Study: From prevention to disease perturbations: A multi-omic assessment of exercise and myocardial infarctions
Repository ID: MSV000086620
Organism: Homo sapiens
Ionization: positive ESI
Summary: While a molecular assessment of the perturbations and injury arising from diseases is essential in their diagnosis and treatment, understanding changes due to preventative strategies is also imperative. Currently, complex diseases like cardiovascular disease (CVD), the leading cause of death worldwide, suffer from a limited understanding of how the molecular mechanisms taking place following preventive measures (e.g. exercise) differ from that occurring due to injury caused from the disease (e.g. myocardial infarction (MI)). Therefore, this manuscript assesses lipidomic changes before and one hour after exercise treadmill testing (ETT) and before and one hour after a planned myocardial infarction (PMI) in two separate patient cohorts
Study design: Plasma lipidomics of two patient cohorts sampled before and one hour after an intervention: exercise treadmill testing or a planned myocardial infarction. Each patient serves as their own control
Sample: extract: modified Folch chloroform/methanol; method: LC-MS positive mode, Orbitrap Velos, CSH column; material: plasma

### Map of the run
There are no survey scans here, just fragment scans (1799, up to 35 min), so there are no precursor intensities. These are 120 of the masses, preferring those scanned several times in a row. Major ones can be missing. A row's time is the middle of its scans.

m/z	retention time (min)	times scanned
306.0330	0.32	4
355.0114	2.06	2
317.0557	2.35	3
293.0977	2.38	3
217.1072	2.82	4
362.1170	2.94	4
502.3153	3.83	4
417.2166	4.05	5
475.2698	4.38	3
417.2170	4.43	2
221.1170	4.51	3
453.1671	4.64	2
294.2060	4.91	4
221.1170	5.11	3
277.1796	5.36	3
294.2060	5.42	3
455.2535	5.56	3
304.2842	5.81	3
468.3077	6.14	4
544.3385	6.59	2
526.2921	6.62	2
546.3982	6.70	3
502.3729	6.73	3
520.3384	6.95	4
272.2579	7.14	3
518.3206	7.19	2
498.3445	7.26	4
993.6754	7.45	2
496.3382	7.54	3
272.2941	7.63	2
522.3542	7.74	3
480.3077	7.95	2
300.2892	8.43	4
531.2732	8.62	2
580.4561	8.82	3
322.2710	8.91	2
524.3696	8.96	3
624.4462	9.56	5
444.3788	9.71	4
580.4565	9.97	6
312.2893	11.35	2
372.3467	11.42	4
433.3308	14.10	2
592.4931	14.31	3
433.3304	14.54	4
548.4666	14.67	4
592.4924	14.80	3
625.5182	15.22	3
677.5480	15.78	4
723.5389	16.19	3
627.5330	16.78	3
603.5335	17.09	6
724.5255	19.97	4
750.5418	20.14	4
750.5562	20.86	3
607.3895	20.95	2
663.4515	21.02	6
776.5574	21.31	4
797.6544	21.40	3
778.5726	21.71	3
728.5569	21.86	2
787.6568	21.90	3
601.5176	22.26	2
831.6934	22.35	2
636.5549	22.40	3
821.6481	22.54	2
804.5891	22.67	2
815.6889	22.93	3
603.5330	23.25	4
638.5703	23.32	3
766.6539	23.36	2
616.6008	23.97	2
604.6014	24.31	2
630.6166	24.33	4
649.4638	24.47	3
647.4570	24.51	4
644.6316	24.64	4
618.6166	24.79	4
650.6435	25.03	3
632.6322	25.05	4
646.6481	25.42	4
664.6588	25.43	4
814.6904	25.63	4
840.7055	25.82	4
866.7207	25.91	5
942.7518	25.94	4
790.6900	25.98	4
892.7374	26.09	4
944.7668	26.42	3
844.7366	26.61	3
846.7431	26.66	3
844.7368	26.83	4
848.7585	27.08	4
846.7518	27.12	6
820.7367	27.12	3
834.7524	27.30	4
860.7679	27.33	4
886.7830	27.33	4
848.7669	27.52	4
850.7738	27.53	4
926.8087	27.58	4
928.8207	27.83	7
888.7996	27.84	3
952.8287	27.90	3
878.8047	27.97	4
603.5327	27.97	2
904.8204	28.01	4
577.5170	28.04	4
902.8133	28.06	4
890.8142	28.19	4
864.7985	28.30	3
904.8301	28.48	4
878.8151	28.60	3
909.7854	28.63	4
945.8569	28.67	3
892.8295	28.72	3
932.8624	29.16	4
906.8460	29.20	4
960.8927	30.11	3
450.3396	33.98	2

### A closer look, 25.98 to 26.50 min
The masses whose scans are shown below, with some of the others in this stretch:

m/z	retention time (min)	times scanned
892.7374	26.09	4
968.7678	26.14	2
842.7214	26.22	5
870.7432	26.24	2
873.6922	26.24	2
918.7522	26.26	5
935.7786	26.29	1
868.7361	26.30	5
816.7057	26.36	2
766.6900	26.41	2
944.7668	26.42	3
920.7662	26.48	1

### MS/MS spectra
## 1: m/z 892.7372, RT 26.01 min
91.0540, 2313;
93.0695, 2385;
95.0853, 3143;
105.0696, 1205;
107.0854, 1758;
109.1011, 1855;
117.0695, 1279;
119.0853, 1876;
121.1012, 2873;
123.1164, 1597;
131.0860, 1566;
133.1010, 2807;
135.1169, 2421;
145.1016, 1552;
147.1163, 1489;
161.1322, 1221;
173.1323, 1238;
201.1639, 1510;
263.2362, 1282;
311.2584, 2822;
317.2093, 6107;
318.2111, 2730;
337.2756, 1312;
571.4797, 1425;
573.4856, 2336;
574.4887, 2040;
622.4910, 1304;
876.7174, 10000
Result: Ion C57H98NO6+, likely [M+NH4]+ of C57H94O6; structure open.
Assigned peaks: 876.7174 C57H96O6+•; 573.4856 C37H65O4+; 337.2756 C24H35N+•; 311.2584 C19H35O3+; 263.2362 C18H31O+; 201.1639 C15H21+; 173.1323 C13H17+; 161.1322 C12H17+; 147.1163 C11H15+; 145.1016 C11H13+; 135.1169 C10H15+; 133.1010 C10H13+; 131.0860 C10H11+; 123.1164 C9H15+; 121.1012 C9H13+; 119.0853 C9H11+; 117.0695 C9H9+; 109.1011 C8H13+; 107.0854 C8H11+; 105.0696 C8H9+; 95.0853 C7H11+; 93.0695 C7H9+; 91.0540 C7H7+

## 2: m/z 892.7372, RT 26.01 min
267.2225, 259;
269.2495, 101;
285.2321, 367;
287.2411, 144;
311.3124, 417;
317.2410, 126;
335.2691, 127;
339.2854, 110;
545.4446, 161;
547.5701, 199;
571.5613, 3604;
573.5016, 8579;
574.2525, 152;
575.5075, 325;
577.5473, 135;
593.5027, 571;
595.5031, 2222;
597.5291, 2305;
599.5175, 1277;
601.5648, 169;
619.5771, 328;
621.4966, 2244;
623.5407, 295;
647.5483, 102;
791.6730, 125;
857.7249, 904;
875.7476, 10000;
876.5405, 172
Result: Ion formula probably C57H98NO6+.

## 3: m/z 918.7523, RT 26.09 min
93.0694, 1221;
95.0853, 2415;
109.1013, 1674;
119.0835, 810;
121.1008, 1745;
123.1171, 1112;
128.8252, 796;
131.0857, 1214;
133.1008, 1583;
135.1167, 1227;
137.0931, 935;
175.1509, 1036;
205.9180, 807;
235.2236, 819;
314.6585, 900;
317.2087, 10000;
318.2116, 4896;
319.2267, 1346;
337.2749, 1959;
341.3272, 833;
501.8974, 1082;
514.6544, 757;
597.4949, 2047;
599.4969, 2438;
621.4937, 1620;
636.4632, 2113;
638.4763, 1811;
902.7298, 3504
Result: Composition C59H100NO6+; not identified further. Likely class: Glycerolipids.
Assigned peaks: 638.4763 C40H64NO5+; 636.4632 C40H62NO5+; 621.4937 C37H67NO6+•; 337.2749 C24H35N+•; 319.2267 C20H31O3+; 135.1167 C10H15+; 133.1008 C10H13+; 131.0857 C10H11+; 123.1171 C9H15+; 121.1008 C9H13+; 109.1013 C8H13+; 95.0853 C7H11+; 93.0694 C7H9+

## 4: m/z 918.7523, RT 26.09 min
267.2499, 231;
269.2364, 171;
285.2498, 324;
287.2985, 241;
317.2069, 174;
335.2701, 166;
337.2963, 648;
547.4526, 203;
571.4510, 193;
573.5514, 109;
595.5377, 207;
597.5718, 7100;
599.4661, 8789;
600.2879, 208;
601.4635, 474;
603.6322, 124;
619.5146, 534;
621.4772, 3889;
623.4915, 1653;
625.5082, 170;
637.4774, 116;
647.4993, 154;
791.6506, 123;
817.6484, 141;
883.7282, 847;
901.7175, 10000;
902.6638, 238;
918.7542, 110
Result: Ion formula probably C59H100NO6+.

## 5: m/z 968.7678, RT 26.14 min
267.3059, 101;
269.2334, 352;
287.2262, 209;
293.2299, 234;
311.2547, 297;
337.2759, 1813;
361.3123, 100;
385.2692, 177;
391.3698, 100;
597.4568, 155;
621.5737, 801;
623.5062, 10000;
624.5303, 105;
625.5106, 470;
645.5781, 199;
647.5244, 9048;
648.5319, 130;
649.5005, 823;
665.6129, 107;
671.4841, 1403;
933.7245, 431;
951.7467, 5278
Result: Ion formula probably C63H102NO6+. A better scan would help confirm this.
Assigned peaks: 951.7467 C63H99O6+ loss of NH3; 647.5244 C40H71O6+; 623.5062 C44H65NO+•; 337.2759 C24H35N+•

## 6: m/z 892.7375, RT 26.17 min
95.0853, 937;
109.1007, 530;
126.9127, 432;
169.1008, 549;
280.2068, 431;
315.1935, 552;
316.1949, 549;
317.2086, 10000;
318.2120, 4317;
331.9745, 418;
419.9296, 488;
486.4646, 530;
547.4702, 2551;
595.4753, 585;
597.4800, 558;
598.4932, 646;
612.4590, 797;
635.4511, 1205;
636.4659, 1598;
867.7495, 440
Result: Ion formula probably C57H98NO6+. A better scan would help confirm this.

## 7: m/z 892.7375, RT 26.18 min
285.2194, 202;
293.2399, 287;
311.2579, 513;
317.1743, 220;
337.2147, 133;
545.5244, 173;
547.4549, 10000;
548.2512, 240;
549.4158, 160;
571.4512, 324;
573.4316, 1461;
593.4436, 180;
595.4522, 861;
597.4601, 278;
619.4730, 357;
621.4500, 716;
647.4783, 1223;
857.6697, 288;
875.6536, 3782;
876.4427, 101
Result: Ion formula probably C57H98NO6+.

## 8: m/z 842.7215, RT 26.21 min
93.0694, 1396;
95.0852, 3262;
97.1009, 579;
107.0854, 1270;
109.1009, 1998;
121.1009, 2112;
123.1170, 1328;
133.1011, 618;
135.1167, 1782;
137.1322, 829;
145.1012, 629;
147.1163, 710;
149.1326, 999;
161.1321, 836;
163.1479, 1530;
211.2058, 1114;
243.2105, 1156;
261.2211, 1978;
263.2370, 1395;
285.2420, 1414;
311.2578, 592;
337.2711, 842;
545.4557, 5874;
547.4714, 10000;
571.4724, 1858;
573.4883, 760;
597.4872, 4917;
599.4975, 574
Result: triacylglycerol; TG 50:5; C53H92O6; [M+NH4]+.
Assigned peaks: 597.4872 C39H65O4+; 573.4883 C37H65O4+; 571.4724 C37H63O4+; 547.4714 C35H63O4+; 545.4557 C35H61O4+; 311.2578 C19H35O3+; 285.2420 C17H33O3+; 263.2370 C18H31O+; 261.2211 C18H29O+; 243.2105 C18H27+; 211.2058 C14H27O+; 163.1479 C12H19+; 161.1321 C12H17+; 149.1326 C11H17+; 147.1163 C11H15+; 145.1012 C11H13+; 137.1322 C10H17+; 135.1167 C10H15+; 133.1011 C10H13+; 123.1170 C9H15+; 121.1009 C9H13+; 109.1009 C8H13+; 107.0854 C8H11+; 97.1009 C7H13+; 95.0852 C7H11+; 93.0694 C7H9+

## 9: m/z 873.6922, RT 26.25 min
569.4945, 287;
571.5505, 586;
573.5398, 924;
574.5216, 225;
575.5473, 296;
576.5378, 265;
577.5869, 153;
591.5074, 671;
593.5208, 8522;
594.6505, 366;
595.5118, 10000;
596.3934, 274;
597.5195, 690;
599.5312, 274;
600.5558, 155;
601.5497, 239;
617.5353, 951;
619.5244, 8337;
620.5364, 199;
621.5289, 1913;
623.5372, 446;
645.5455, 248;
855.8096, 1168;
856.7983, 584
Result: Composition C55H94NaO6+; not identified further. A better scan would help confirm this.

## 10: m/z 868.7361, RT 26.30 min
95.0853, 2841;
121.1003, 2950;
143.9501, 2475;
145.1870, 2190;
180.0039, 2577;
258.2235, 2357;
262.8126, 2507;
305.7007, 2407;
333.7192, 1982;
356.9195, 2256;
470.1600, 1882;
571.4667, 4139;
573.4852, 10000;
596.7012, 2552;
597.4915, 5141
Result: Ion formula probably C55H98NO6+.

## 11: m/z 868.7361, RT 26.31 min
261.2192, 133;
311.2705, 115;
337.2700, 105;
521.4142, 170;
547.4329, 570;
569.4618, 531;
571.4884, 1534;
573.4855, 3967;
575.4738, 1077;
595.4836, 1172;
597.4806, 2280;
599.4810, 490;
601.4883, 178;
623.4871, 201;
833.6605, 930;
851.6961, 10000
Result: Composition C55H98NO6+; not identified further.

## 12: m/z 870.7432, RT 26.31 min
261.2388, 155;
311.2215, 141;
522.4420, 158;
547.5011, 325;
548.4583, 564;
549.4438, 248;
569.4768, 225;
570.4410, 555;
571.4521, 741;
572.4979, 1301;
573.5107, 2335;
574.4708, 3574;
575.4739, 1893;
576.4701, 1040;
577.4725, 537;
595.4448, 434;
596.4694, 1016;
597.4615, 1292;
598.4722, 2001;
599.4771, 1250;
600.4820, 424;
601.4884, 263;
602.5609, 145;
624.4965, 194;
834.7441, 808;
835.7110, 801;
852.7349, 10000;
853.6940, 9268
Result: Composition C55H98NO6+; not identified further. The selected precursor is its M+2 isotope peak.

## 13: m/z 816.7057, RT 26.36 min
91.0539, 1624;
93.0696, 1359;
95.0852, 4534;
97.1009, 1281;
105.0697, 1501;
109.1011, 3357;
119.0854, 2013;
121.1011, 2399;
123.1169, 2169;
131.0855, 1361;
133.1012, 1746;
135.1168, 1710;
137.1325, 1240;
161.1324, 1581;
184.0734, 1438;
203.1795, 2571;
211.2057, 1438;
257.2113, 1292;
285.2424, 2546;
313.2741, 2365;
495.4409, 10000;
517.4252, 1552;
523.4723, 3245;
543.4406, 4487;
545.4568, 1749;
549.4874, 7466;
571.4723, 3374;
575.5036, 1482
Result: [M+NH4]+ of TG 48:4, C51H90O6 (rule-based lipid annotation).
Assigned peaks: 575.5036 C37H67O4+; 571.4723 C37H63O4+; 549.4874 C35H65O4+; 545.4568 C35H61O4+; 543.4406 C35H59O4+; 523.4723 C33H63O4+; 517.4252 C33H57O4+; 495.4409 C31H59O4+; 313.2741 C19H37O3+; 285.2424 C17H33O3+; 257.2113 C15H29O3+; 211.2057 C14H27O+; 203.1795 C15H23+; 161.1324 C12H17+; 137.1325 C10H17+; 135.1168 C10H15+; 133.1012 C10H13+; 131.0855 C10H11+; 123.1169 C9H15+; 121.1011 C9H13+; 119.0854 C9H11+; 109.1011 C8H13+; 105.0697 C8H9+; 97.1009 C7H13+; 95.0852 C7H11+; 93.0696 C7H9+; 91.0539 C7H7+

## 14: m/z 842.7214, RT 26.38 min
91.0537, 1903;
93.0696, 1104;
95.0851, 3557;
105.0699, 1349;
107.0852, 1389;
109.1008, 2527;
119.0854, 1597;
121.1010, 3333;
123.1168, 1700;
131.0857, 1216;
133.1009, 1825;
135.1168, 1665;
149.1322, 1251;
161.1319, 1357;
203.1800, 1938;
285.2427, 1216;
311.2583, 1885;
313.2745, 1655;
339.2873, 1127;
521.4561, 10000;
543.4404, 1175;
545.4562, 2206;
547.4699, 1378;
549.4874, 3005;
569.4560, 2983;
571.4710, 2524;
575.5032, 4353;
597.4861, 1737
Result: triacylglycerol; TG 50:5; C53H92O6; [M+NH4]+.
Assigned peaks: 597.4861 C39H65O4+; 575.5032 C37H67O4+; 571.4710 C37H63O4+; 569.4560 C37H61O4+; 549.4874 C35H65O4+; 547.4699 C35H63O4+; 545.4562 C35H61O4+; 543.4404 C35H59O4+; 521.4561 C33H61O4+; 313.2745 C19H37O3+; 311.2583 C19H35O3+; 285.2427 C17H33O3+; 203.1800 C15H23+; 161.1319 C12H17+; 149.1322 C11H17+; 135.1168 C10H15+; 133.1009 C10H13+; 131.0857 C10H11+; 123.1168 C9H15+; 121.1010 C9H13+; 119.0854 C9H11+; 109.1008 C8H13+; 107.0852 C8H11+; 105.0699 C8H9+; 95.0851 C7H11+; 93.0696 C7H9+; 91.0537 C7H7+

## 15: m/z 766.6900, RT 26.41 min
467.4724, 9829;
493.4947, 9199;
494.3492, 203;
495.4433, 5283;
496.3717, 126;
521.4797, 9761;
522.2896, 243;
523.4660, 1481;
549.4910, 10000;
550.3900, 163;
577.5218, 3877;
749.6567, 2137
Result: Composition C47H92NO6+; not identified further.

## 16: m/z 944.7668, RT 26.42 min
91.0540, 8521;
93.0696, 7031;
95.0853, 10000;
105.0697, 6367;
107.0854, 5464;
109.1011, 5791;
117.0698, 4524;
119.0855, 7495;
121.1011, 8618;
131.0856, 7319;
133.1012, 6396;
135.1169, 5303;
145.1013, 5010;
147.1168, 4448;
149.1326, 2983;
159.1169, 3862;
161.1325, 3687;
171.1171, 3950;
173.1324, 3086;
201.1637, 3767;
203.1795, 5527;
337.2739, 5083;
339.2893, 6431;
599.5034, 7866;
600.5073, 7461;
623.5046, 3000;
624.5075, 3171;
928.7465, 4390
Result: Lipid: TG 58:10 (C61H98O6, [M+NH4]+).
Assigned peaks: 623.5046 C41H67O4+; 599.5034 C39H67O4+; 339.2893 C21H39O3+; 337.2739 C21H37O3+; 203.1795 C15H23+; 201.1637 C15H21+; 173.1324 C13H17+; 171.1171 C13H15+; 161.1325 C12H17+; 159.1169 C12H15+; 149.1326 C11H17+; 147.1168 C11H15+; 145.1013 C11H13+; 135.1169 C10H15+; 133.1012 C10H13+; 131.0856 C10H11+; 121.1011 C9H13+; 119.0855 C9H11+; 117.0698 C9H9+; 109.1011 C8H13+; 107.0854 C8H11+; 105.0697 C8H9+; 95.0853 C7H11+; 93.0696 C7H9+; 91.0540 C7H7+

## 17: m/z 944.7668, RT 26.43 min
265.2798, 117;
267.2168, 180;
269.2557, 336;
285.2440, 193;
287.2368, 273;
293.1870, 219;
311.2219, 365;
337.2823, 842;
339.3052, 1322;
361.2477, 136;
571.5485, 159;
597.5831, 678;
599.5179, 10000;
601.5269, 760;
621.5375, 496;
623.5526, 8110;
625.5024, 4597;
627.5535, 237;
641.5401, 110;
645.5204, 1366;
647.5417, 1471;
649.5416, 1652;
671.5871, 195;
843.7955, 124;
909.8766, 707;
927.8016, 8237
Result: Ion C61H102NO6+, likely [M+NH4]+ of C61H98O6; structure open. Likely class: Glycerolipids. A better scan would help confirm this.
Assigned peaks: 649.5416 C40H73O6+; 647.5417 C44H71O3+; 623.5526 C46H71+; 621.5375 C46H69+; 599.5179 C43H67O+; 597.5831 C38H77O4+; 339.3052 C25H39+

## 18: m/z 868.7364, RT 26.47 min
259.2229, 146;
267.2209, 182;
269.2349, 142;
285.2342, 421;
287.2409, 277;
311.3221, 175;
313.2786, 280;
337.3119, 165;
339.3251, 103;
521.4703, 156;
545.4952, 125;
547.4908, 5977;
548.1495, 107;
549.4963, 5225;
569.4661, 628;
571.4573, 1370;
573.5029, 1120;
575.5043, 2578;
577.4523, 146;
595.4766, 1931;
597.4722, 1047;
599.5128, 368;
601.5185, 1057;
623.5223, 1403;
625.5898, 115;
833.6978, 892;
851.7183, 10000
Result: Composition C55H98NO6+; not identified further. A better scan would help confirm this.

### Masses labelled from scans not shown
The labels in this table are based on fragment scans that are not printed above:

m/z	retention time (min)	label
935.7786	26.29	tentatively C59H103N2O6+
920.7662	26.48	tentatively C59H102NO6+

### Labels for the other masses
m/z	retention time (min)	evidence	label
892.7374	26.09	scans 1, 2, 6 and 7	probably C57H94O6 [M+NH4]+
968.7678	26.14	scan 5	tentatively C63H102NO6+
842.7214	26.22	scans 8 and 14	TG 50:5, C53H92O6 [M+NH4]+
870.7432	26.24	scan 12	perhaps an isotope peak of C55H98NO6+
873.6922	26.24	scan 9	probably C55H94NaO6+
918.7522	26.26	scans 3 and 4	C59H100NO6+
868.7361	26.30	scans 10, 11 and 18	tentatively C55H98NO6+
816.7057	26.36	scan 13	TG 48:4, C51H90O6 [M+NH4]+
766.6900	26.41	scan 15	probably C47H92NO6+
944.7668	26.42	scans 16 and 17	TG 58:10, C61H98O6 [M+NH4]+